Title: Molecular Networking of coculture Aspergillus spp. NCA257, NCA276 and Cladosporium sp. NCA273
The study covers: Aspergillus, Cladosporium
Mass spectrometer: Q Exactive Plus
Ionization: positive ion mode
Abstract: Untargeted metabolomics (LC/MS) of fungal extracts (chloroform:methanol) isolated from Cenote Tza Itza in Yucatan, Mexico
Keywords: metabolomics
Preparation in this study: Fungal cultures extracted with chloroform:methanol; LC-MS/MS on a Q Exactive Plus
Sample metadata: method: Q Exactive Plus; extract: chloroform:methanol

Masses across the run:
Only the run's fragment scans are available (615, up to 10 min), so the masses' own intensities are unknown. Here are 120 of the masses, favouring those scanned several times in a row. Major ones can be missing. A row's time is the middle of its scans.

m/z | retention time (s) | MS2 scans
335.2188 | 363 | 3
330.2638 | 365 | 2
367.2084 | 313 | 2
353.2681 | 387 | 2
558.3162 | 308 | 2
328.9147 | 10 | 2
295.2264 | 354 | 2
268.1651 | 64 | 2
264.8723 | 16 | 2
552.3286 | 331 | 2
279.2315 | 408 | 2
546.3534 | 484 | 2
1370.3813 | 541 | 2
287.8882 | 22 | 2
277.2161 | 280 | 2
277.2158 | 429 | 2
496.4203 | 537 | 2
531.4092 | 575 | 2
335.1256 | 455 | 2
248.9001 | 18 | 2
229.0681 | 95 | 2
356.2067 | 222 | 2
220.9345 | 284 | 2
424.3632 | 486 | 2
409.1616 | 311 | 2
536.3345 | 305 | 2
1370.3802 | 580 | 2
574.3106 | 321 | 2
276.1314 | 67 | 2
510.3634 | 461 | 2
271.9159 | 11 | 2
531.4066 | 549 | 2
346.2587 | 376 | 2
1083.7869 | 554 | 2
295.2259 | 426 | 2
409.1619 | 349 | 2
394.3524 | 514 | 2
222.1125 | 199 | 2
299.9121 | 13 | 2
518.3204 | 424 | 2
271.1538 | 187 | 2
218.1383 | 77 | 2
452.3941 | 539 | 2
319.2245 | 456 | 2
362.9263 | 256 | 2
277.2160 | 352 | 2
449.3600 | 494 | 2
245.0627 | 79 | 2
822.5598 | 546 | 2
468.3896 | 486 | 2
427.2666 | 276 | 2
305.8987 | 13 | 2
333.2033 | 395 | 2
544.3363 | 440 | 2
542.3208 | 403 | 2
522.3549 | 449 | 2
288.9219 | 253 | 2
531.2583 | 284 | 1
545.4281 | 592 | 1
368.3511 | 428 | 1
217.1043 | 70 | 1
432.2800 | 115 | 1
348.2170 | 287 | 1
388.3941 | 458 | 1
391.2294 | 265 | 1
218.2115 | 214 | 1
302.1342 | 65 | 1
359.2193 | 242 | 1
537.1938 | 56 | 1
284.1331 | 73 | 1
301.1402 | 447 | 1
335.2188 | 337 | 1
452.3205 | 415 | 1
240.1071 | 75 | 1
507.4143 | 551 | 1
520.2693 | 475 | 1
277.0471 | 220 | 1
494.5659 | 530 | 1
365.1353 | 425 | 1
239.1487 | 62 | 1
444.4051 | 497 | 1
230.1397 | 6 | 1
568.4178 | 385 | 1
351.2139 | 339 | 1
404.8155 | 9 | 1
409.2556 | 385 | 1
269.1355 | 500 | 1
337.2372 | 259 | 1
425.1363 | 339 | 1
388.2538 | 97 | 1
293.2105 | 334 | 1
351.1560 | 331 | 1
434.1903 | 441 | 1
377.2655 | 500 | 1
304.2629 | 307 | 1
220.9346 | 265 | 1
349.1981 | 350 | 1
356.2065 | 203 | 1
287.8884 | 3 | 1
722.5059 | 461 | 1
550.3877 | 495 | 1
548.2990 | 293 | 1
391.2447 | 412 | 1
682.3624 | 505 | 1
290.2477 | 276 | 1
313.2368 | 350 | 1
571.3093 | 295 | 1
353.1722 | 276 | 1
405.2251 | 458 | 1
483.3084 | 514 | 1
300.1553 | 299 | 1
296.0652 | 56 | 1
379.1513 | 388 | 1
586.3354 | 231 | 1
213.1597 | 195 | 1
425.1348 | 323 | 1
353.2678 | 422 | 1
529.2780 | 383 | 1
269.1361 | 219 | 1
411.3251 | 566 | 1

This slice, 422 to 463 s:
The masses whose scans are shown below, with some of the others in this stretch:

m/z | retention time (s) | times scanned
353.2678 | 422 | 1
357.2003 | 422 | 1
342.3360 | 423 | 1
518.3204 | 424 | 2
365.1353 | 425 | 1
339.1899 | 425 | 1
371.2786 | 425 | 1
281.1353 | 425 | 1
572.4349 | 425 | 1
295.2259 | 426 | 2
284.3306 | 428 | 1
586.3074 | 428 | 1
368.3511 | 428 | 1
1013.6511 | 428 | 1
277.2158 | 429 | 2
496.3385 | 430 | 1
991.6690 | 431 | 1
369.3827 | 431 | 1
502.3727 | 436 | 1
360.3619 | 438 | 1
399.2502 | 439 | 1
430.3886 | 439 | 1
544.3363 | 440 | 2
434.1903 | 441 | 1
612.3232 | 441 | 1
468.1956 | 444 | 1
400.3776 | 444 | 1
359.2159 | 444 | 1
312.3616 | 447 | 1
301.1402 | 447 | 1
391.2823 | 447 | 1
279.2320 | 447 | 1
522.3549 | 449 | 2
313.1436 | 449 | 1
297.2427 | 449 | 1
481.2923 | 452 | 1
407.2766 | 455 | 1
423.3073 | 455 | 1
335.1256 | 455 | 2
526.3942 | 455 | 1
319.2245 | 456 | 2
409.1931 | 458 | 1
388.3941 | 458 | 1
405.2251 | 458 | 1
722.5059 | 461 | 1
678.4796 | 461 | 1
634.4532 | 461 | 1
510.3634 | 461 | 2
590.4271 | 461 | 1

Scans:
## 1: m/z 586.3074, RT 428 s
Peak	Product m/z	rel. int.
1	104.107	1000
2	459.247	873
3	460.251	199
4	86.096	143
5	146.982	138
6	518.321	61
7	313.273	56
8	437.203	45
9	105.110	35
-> By mass alone: 104.107 C5H14NO+, 86.096 C5H12N+. Possible markers: 104.107 (choline).

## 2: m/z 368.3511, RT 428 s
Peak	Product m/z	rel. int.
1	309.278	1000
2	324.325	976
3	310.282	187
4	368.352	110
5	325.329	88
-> Likely formula C23H46NO2 ([M]+, ion C23H46NO2+). Confidence 0.80.
Annotated peaks: m/z 368.352 C23H46NO2+ (precursor) | m/z 324.325 C21H42NO+ loss of C2H4O | m/z 309.278 C20H37O2+ loss of C3H9N

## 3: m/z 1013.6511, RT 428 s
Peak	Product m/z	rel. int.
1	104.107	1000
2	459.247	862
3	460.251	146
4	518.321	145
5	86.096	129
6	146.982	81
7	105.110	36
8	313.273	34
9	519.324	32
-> The ion is C48H100N2NaO14P2+. Confidence 0.99. Likely class: Glycerophospholipids.
Annotated peaks: m/z 518.321 C24H50NNaO7P+ | m/z 146.982 C2H5NaO4P+ | m/z 104.107 C5H14NO+ | m/z 86.096 C5H12N+

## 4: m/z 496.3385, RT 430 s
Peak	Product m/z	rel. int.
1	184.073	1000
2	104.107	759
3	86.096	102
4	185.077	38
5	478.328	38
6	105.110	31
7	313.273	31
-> Lipid: LPC 16:0 (C24H50NO7P, [M+H]+). Branching and the place of the chain on the backbone are not determined.
Annotated peaks: m/z 184.073 C5H15NO4P+ | m/z 104.107 C5H14NO+ | m/z 86.096 C5H12N+

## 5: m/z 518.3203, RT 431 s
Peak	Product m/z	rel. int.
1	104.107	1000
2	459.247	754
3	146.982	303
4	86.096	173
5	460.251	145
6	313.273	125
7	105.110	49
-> [M+Na]+ of LPC 16:0, C24H50NO7P; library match, given at the level the spectrum supports. Class: lysophosphatidylcholine.
Annotated peaks: m/z 459.247 C21H41NaO7P+ loss of C3H9N | m/z 313.273 C19H37O3+ | m/z 146.982 C2H5NaO4P+ | m/z 104.107 C5H14NO+ | m/z 86.096 C5H12N+

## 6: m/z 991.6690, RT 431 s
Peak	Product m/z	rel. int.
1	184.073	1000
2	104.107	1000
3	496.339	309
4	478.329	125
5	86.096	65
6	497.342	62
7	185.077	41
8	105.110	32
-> Elutes with scan 4, and together they fit one molecule, C24H50NO7P, as [M+H]+ there and [2M+H]+ here. The ion is then C48H101N2O14P2+.
Annotated peaks: m/z 184.073 C5H15NO4P+ | m/z 104.107 C5H14NO+ | m/z 86.096 C5H12N+

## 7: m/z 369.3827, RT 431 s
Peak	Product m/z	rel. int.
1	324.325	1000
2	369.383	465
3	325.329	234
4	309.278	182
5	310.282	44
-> Likely formula C23H48N2O ([M+H]+, ion C23H49N2O+). Confidence 0.95.
Possible structures for C23H48N2O [M+H]+ (probability): Stearamidopropyl dimethylamine, CCCCCCCCCCCCCCCCCC(=O)NCCCN(C)C, p=0.43 | N-[3-(dimethylamino)propyl]-16-methylheptadecanamide, CC(C)CCCCCCCCCCCCCCC(=O)NCCCN(C)C, p=0.09 | none of these, p=0.48
Annotated peaks: m/z 369.383 C23H49N2O+ (precursor) | m/z 324.325 C21H42NO+ loss of C2H7N

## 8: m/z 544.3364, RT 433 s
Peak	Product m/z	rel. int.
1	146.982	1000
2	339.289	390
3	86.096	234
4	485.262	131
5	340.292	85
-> Probably LPC 18:1, C26H52NO7P, as [M+Na]+. Confidence 0.89.
Annotated peaks: m/z 485.262 C23H43NaO7P+ loss of C3H9N | m/z 339.289 C21H39O3+ | m/z 146.982 C2H5NaO4P+ | m/z 86.096 C5H12N+

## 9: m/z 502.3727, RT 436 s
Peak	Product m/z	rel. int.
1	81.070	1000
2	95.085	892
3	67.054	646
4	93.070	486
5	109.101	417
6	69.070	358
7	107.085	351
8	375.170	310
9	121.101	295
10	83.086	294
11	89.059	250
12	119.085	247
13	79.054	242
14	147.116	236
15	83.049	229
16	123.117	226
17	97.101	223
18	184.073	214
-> Likely formula C27H48O7 ([M+NH4]+, ion C27H52NO7+). Confidence 0.74.
Annotated peaks: m/z 147.116 C11H15+ | m/z 123.117 C9H15+ | m/z 121.101 C9H13+ | m/z 119.085 C9H11+ | m/z 109.101 C8H13+ | m/z 107.085 C8H11+ | m/z 97.101 C7H13+ | m/z 95.085 C7H11+ | m/z 93.070 C7H9+ | m/z 83.086 C6H11+ | m/z 83.049 C5H7O+ | m/z 81.070 C6H9+ | m/z 79.054 C6H7+ | m/z 69.070 C5H9+ | m/z 67.054 C5H7+

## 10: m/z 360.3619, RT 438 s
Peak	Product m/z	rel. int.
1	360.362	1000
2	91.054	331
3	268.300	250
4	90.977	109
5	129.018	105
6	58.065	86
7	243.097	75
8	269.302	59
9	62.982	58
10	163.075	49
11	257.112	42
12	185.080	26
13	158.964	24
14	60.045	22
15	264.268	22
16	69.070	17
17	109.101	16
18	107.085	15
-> Tentatively Cetalkonium, CCCCCCCCCCCCCCCC[N+](C)(C)Cc1ccccc1 or a related isomer (C25H46N, [M]+). Confidence 0.56. Likely class: Benzene and substituted derivatives.
Annotated peaks: m/z 360.362 C25H46N+ (precursor) | m/z 268.300 C18H38N+ loss of C7H8 | m/z 264.268 C18H34N+ loss of C7H12 | m/z 109.101 C8H13+ | m/z 107.085 C8H11+ | m/z 91.054 C7H7+ | m/z 69.070 C5H9+ | m/z 58.065 C3H8N+

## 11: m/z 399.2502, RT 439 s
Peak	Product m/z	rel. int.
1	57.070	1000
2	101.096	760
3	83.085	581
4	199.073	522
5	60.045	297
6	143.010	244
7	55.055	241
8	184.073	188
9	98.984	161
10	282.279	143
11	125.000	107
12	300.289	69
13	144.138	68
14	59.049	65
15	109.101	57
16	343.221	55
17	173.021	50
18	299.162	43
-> C18H39O7P, seen as [M+H]+. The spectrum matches Tri(butoxyethyl)phosphate, CCCCOCCOP(=O)(OCCOCCCC)OCCOCCCC (MSI level 2). (Organic acids and derivatives > Organic phosphoric acids and derivatives).
Annotated peaks: m/z 299.162 C12H28O6P+ loss of C6H12O | m/z 199.073 C6H16O5P+ | m/z 143.010 C2H8O5P+ | m/z 125.000 C2H6O4P+ | m/z 101.096 C6H13O+ | m/z 98.984 H4O4P+ | m/z 83.085 C6H11+ | m/z 59.049 C3H7O+ | m/z 57.070 C4H9+ | m/z 55.055 C4H7+

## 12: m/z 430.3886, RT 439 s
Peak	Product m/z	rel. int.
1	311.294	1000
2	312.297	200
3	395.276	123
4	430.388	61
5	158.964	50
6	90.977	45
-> Ranked ion formulas (unconfirmed): C25H52NO4+, score 0.31.

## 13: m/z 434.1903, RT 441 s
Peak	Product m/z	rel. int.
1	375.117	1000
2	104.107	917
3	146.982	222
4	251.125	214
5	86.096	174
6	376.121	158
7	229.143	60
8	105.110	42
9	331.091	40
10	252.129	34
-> Likely formula C17H34NO8P ([M+Na]+, ion C17H34NNaO8P+). Confidence 0.94. Likely class: Glycerophospholipids.
Annotated peaks: m/z 375.117 C14H25NaO8P+ loss of C3H9N | m/z 331.091 C12H21NaO7P+ loss of C5H13NO | m/z 251.125 C12H20NaO4+ loss of C5H14NO4P | m/z 229.143 C12H21O4+ | m/z 146.982 C2H5NaO4P+ | m/z 104.107 C5H14NO+ | m/z 86.096 C5H12N+

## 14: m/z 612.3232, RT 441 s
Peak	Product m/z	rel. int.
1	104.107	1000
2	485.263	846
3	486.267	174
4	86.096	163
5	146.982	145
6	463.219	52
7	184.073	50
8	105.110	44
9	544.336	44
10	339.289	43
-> By mass alone: 104.107 C5H14NO+, 86.096 C5H12N+. Possible markers: 104.107 (choline).

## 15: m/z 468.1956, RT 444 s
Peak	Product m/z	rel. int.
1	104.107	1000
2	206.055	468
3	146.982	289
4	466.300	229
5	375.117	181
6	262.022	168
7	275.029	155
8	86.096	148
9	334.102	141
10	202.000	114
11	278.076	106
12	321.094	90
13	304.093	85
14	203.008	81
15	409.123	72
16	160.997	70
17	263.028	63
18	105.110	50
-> By mass alone: 104.107 C5H14NO+, 86.096 C5H12N+. Possible markers: 104.107 (choline).

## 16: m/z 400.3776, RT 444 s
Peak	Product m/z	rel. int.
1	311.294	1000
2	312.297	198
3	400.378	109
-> Tentatively 2-hydroxyethyl-dimethyl-(2-octadecanoyloxyethyl)azanium, CCCCCCCCCCCCCCCCCC(=O)OCC[N+](C)(C)CCO or a related isomer (C24H50NO3, [M]+). Confidence 0.59.
Annotated peaks: m/z 400.378 C24H50NO3+ (precursor) | m/z 311.294 C20H39O2+ loss of C4H11NO

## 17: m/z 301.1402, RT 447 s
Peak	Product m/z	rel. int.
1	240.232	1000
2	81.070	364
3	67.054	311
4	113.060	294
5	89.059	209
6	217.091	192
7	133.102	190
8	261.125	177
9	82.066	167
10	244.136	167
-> By mass alone: 133.102 C10H13+, 89.059 C4H9O2+, 81.070 C6H9+, 67.054 C5H7+. Possible markers: 89.059 (polyethylene glycol unit).

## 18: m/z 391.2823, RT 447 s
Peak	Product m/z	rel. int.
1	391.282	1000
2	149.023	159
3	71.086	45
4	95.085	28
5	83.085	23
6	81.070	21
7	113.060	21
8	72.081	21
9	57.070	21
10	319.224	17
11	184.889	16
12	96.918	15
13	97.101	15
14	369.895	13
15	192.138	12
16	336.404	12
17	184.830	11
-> By mass alone: 113.060 C6H9O2+, 97.101 C7H13+, 95.085 C7H11+, 83.085 C6H11+, 81.070 C6H9+, 72.081 C4H10N+, 71.086 C5H11+, 57.070 C4H9+.

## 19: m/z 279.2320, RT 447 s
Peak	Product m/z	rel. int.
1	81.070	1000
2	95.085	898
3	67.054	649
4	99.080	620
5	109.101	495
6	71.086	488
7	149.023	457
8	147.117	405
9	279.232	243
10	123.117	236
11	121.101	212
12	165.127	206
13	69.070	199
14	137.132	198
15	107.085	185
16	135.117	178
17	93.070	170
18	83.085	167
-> The ion is C18H31O2+. Confidence 1.00. Likely class: Fatty Acyls.
Annotated peaks: m/z 279.232 C18H31O2+ (precursor) | m/z 165.127 C11H17O+ loss of C7H14O | m/z 147.117 C11H15+ loss of C7H16O2 | m/z 137.132 C10H17+ loss of C8H14O2 | m/z 135.117 C10H15+ loss of C8H16O2 | m/z 123.117 C9H15+ loss of C9H16O2 | m/z 121.101 C9H13+ loss of C9H18O2 | m/z 109.101 C8H13+ loss of C10H18O2 | m/z 107.085 C8H11+ loss of C10H20O2 | m/z 99.080 C6H11O+ loss of C12H20O | m/z 95.085 C7H11+ loss of C11H20O2 | m/z 93.070 C7H9+ loss of C11H22O2 | m/z 83.085 C6H11+ loss of C12H20O2 | m/z 81.070 C6H9+ loss of C12H22O2 | m/z 71.086 C5H11+ | m/z 69.070 C5H9+ | m/z 67.054 C5H7+

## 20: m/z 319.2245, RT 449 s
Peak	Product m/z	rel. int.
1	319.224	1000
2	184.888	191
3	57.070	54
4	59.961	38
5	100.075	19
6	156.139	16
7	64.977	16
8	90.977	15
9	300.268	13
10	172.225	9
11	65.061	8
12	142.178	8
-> The ion is C18H32NaO3+. Another ion of the same compound would help confirm this.

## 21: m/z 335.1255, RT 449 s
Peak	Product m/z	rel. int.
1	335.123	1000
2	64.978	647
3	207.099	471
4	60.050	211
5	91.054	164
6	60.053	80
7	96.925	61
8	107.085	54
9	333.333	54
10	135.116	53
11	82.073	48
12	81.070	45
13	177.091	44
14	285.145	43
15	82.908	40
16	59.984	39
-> By mass alone: 135.116 C10H15+, 107.085 C8H11+, 91.054 C7H7+, 81.070 C6H9+. Possible markers: 91.054 (benzyl or tropylium).

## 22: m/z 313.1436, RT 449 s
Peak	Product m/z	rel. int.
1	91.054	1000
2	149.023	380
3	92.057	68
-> [M+H]+ of C19H20O4: Benzyl butyl phthalate, CCCCOC(=O)c1ccccc1C(=O)OCc1ccccc1, or an isomer much like it. Confidence 0.94. Likely class: Benzene and substituted derivatives.
Annotated peaks: m/z 149.023 C8H5O3+ loss of C11H16O | m/z 91.054 C7H7+

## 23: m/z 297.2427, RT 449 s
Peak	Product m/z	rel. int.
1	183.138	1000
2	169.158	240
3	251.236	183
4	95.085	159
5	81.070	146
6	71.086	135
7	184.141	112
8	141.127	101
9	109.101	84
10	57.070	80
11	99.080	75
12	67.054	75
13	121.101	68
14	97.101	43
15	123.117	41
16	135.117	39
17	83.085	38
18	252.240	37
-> The ion is C18H33O3+. Confidence 0.99.
Annotated peaks: m/z 251.236 C17H31O+ loss of CH2O2 | m/z 183.138 C11H19O2+ loss of C7H14O | m/z 169.158 C11H21O+ loss of C7H12O2 | m/z 141.127 C9H17O+ loss of C9H16O2 | m/z 123.117 C9H15+ loss of C9H18O3 | m/z 121.101 C9H13+ loss of C9H20O3 | m/z 109.101 C8H13+ loss of C10H20O3 | m/z 99.080 C6H11O+ loss of C12H22O2 | m/z 97.101 C7H13+ | m/z 95.085 C7H11+ | m/z 81.070 C6H9+ | m/z 71.086 C5H11+ | m/z 67.054 C5H7+ | m/z 57.070 C4H9+

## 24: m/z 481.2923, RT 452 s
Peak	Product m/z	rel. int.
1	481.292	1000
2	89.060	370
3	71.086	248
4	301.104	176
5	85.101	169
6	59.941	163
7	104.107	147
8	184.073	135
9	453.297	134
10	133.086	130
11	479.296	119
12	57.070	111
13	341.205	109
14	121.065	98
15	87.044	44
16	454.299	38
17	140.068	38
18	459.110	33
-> Losses from the precursor: CO to 453.297. By mass alone: 104.107 C5H14NO+, 89.060 C4H9O2+, 87.044 C4H7O2+, 85.101 C6H13+, 71.086 C5H11+, 57.070 C4H9+. Possible markers: 104.107 (choline), 89.060 (polyethylene glycol unit).

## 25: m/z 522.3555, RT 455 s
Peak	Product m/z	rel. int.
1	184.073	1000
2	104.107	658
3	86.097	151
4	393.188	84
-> [M+H]+ of LPC 18:1, C26H52NO7P (rule-based lipid annotation).
Annotated peaks: m/z 184.073 C5H15NO4P+ | m/z 104.107 C5H14NO+ | m/z 86.097 C5H12N+

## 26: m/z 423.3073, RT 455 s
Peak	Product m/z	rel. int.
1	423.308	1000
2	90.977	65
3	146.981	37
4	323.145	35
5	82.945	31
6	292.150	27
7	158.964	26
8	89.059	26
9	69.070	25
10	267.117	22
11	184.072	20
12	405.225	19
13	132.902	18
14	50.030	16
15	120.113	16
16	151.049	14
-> By mass alone: 120.113 C4H14N3O+, 89.059 C4H9O2+, 69.070 C5H9+. Possible markers: 89.059 (polyethylene glycol unit).

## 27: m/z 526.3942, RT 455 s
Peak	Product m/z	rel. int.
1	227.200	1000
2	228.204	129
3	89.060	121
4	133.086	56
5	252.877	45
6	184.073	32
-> [M+NH4]+ of C26H52O9; probably CCCCCCCCCCCC(=O)OCCOCCOCCOCCOCCOCCOCCO or a near isomer. Confidence 0.72. Likely class: Fatty Acyls.
Annotated peaks: m/z 227.200 C14H27O2+ | m/z 133.086 C6H13O3+ | m/z 89.060 C4H9O2+

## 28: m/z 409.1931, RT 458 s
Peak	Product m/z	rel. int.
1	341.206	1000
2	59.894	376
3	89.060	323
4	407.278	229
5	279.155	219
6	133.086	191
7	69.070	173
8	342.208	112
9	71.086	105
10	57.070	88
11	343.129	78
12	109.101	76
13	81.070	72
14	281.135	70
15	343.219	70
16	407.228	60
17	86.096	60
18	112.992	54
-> By mass alone: 133.086 C6H13O3+, 109.101 C8H13+, 89.060 C4H9O2+, 86.096 C5H12N+, 81.070 C6H9+, 71.086 C5H11+, 69.070 C5H9+, 57.070 C4H9+. Possible markers: 133.086 (polyethylene glycol unit), 89.060 (polyethylene glycol unit).

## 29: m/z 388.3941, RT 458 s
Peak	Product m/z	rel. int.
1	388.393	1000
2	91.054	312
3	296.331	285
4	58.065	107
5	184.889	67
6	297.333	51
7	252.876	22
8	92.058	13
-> [M]+ of C27H50N: N-Benzyldimethylstearyl ammonium, CCCCCCCCCCCCCCCCCC[N+](C)(C)Cc1ccccc1, or an isomer much like it. Confidence 0.93. Likely class: Benzene and substituted derivatives.
Annotated peaks: m/z 388.393 C27H50N+ (precursor) | m/z 296.331 C20H42N+ loss of C7H8 | m/z 91.054 C7H7+ | m/z 58.065 C3H8N+

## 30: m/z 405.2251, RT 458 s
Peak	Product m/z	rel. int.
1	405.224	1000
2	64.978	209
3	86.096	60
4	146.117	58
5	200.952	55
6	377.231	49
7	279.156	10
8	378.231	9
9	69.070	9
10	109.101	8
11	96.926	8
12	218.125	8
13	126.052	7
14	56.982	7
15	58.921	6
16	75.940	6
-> Losses from the precursor: CO to 377.231. By mass alone: 86.096 C5H12N+. Possible markers: 86.096 (leucine or isoleucine immonium).

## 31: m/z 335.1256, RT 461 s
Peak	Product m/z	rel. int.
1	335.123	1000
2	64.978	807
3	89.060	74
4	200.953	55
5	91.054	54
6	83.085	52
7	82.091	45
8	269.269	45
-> By mass alone: 91.054 C7H7+, 89.060 C4H9O2+, 83.085 C6H11+.

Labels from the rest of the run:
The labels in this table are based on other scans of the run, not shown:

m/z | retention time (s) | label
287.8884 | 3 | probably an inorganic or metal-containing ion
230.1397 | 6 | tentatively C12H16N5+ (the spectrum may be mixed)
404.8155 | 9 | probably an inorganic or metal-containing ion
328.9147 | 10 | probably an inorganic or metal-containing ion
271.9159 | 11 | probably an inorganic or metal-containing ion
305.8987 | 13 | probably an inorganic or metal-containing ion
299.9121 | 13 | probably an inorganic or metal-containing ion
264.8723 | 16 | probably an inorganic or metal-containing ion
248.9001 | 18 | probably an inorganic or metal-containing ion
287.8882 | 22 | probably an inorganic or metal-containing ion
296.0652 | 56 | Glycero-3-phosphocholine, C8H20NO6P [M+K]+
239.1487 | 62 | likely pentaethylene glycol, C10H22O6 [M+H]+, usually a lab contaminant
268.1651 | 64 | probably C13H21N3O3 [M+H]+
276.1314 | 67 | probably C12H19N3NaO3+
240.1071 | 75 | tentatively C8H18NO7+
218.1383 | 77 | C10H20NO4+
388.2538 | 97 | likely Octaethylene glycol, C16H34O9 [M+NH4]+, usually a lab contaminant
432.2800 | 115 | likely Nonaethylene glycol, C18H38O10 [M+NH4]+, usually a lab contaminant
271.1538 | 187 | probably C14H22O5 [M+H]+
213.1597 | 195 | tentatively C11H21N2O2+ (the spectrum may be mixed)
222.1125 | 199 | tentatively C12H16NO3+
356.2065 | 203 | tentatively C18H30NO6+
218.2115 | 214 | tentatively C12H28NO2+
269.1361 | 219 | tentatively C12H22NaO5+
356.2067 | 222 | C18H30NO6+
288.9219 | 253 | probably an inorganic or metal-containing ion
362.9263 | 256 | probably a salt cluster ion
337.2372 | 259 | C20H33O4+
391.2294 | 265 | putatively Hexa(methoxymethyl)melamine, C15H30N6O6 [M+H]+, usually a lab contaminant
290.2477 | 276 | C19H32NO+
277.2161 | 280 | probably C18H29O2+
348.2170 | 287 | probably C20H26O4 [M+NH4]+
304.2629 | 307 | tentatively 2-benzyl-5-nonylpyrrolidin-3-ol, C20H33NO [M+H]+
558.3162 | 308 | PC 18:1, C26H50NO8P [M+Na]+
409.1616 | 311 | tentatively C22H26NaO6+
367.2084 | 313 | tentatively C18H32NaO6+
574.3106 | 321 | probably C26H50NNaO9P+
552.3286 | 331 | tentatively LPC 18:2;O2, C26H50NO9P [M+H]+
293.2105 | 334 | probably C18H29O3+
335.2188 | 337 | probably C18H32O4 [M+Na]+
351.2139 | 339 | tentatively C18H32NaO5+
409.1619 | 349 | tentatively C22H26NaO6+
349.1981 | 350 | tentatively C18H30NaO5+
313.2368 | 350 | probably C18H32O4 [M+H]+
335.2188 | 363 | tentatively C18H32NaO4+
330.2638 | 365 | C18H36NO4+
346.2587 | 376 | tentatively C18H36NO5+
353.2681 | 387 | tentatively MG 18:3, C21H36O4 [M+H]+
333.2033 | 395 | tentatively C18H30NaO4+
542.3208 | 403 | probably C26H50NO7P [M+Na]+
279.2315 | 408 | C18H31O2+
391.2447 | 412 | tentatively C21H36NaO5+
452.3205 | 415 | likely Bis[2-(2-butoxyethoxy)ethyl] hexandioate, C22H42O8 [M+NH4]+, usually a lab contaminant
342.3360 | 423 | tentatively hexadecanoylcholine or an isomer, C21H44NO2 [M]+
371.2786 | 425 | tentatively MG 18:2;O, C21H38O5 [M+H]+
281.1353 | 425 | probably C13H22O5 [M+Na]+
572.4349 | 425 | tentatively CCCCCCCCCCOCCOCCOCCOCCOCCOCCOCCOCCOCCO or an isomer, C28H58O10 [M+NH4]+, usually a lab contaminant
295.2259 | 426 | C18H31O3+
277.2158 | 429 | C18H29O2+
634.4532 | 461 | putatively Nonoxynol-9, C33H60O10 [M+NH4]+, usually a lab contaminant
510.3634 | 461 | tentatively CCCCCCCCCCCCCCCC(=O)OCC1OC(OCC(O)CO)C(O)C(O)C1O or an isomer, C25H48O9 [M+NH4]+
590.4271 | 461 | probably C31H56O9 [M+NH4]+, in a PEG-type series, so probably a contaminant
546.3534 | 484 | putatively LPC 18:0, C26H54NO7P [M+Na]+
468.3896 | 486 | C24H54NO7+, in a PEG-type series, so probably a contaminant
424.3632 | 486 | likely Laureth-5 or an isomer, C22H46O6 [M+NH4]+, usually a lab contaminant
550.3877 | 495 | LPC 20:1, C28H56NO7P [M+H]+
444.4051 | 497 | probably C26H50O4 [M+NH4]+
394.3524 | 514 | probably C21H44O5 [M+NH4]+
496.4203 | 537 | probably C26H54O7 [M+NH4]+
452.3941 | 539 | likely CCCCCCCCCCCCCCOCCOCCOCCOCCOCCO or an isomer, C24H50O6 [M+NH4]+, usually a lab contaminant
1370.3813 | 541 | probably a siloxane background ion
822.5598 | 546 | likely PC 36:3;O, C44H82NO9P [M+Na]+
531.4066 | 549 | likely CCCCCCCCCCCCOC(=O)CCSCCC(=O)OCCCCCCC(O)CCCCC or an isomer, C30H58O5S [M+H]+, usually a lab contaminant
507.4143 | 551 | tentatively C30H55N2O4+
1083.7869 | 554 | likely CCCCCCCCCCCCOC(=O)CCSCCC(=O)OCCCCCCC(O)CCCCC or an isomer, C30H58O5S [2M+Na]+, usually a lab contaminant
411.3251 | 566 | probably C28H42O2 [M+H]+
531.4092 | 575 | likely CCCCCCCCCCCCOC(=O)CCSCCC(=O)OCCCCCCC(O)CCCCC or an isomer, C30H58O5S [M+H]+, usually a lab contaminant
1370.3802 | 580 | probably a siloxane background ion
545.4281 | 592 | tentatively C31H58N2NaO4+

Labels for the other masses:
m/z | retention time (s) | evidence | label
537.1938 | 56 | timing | probably [2M+Na]+ of the molecule that gives 296.0652 (Glycero-3-phosphocholine)
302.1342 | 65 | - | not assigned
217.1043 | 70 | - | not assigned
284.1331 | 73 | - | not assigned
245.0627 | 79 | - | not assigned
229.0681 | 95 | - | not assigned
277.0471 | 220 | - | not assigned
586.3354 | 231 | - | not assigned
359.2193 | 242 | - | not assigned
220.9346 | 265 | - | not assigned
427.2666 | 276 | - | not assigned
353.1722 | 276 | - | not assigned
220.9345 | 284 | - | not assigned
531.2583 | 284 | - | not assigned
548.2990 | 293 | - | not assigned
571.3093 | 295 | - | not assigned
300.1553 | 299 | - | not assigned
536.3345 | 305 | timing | probably [M+H]+ of the molecule that gives 558.3162 (PC 18:1)
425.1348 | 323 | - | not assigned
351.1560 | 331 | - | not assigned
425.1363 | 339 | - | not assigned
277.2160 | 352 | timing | probably [M+H-2H2O]+ of the molecule that gives 313.2368 (C18H32O4)
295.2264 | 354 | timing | probably [M+H-H2O]+ of the molecule that gives 313.2368 (C18H32O4)
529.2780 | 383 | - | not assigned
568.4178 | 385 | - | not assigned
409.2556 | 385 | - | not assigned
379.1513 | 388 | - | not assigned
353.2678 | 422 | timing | probably [M+H-H2O]+ of the molecule that gives 371.2786 (tentatively MG 18:2;O)
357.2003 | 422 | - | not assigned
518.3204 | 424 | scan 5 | putatively LPC 16:0, C24H50NO7P [M+Na]+
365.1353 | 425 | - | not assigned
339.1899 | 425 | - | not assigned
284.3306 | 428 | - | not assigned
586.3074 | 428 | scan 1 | not assigned
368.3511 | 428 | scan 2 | probably C23H46NO2 [M]+
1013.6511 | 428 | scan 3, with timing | probably [2M+Na]+ of the molecule that gives 518.3204 (putatively LPC 16:0)
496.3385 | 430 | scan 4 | LPC 16:0, C24H50NO7P [M+H]+
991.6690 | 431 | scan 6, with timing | probably [2M+H]+ of the molecule that gives 496.3385 (LPC 16:0)
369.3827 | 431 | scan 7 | probably C23H48N2O [M+H]+
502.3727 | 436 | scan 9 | probably C27H48O7 [M+NH4]+
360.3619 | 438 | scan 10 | tentatively Cetalkonium or an isomer, C25H46N [M]+, usually a lab contaminant
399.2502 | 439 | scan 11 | putatively Tri(butoxyethyl)phosphate, C18H39O7P [M+H]+, usually a lab contaminant
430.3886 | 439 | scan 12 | not assigned
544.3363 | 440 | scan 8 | likely LPC 18:1, C26H52NO7P [M+Na]+
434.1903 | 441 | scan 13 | probably C17H34NO8P [M+Na]+
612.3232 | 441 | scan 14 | not assigned
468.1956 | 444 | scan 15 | not assigned
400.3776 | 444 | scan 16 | tentatively 2-hydroxyethyl-dimethyl-(2-octadecanoyloxyethyl)azanium or an isomer, C24H50NO3 [M]+, usually a lab contaminant
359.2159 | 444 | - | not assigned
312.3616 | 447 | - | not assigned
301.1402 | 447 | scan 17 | not assigned
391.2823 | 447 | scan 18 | not assigned
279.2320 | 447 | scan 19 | C18H31O2+
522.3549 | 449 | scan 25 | LPC 18:1, C26H52NO7P [M+H]+
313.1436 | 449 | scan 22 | Benzyl butyl phthalate or an isomer, C19H20O4 [M+H]+, usually a lab contaminant
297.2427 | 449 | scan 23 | C18H33O3+
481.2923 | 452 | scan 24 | not assigned
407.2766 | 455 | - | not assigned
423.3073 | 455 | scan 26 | not assigned
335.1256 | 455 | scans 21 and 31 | not assigned
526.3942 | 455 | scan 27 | likely CCCCCCCCCCCC(=O)OCCOCCOCCOCCOCCOCCOCCO or an isomer, C26H52O9 [M+NH4]+, usually a lab contaminant
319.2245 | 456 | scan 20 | probably C18H32NaO3+
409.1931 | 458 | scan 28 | not assigned
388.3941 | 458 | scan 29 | N-Benzyldimethylstearyl ammonium or an isomer, C27H50N [M]+, usually a lab contaminant
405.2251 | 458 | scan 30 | not assigned
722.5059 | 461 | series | probably a PEG-type polymer or detergent, in a series 44.026 Da apart in neutral mass
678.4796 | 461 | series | probably a PEG-type polymer or detergent, in a series 44.026 Da apart in neutral mass
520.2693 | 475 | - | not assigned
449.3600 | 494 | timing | probably [M+Na]+ of the molecule that gives 444.4051 (C26H50O4)
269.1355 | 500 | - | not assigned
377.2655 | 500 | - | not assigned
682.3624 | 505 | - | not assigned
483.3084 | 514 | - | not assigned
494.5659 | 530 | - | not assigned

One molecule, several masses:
- At 56 s, 2 masses probably come from one molecule, Glycero-3-phosphocholine (C8H20NO6P): 296.0652 [M+K]+ and 537.1938 [2M+Na]+.
- At 308 s, 2 masses probably come from one molecule, PC 18:1 (C26H50NO8P): 558.3162 [M+Na]+ and 536.3345 [M+H]+.
- At 350 s, 3 masses probably come from one molecule, C18H32O4: 313.2368 [M+H]+, 295.2264 [M+H-H2O]+ and 277.2160 [M+H-2H2O]+.
- At 424 s, 2 masses probably come from one molecule, putatively LPC 16:0 (C24H50NO7P): 518.3204 [M+Na]+ and 1013.6511 [2M+Na]+.
- At 425 s, 2 masses probably come from one molecule, tentatively MG 18:2;O (C21H38O5): 371.2786 [M+H]+ and 353.2678 [M+H-H2O]+.
- At 430 s, 2 masses probably come from one molecule, LPC 16:0 (C24H50NO7P): 496.3385 [M+H]+ and 991.6690 [2M+H]+.
- At 497 s, 2 masses probably come from one molecule, C26H50O4: 444.4051 [M+NH4]+ and 449.3600 [M+Na]+.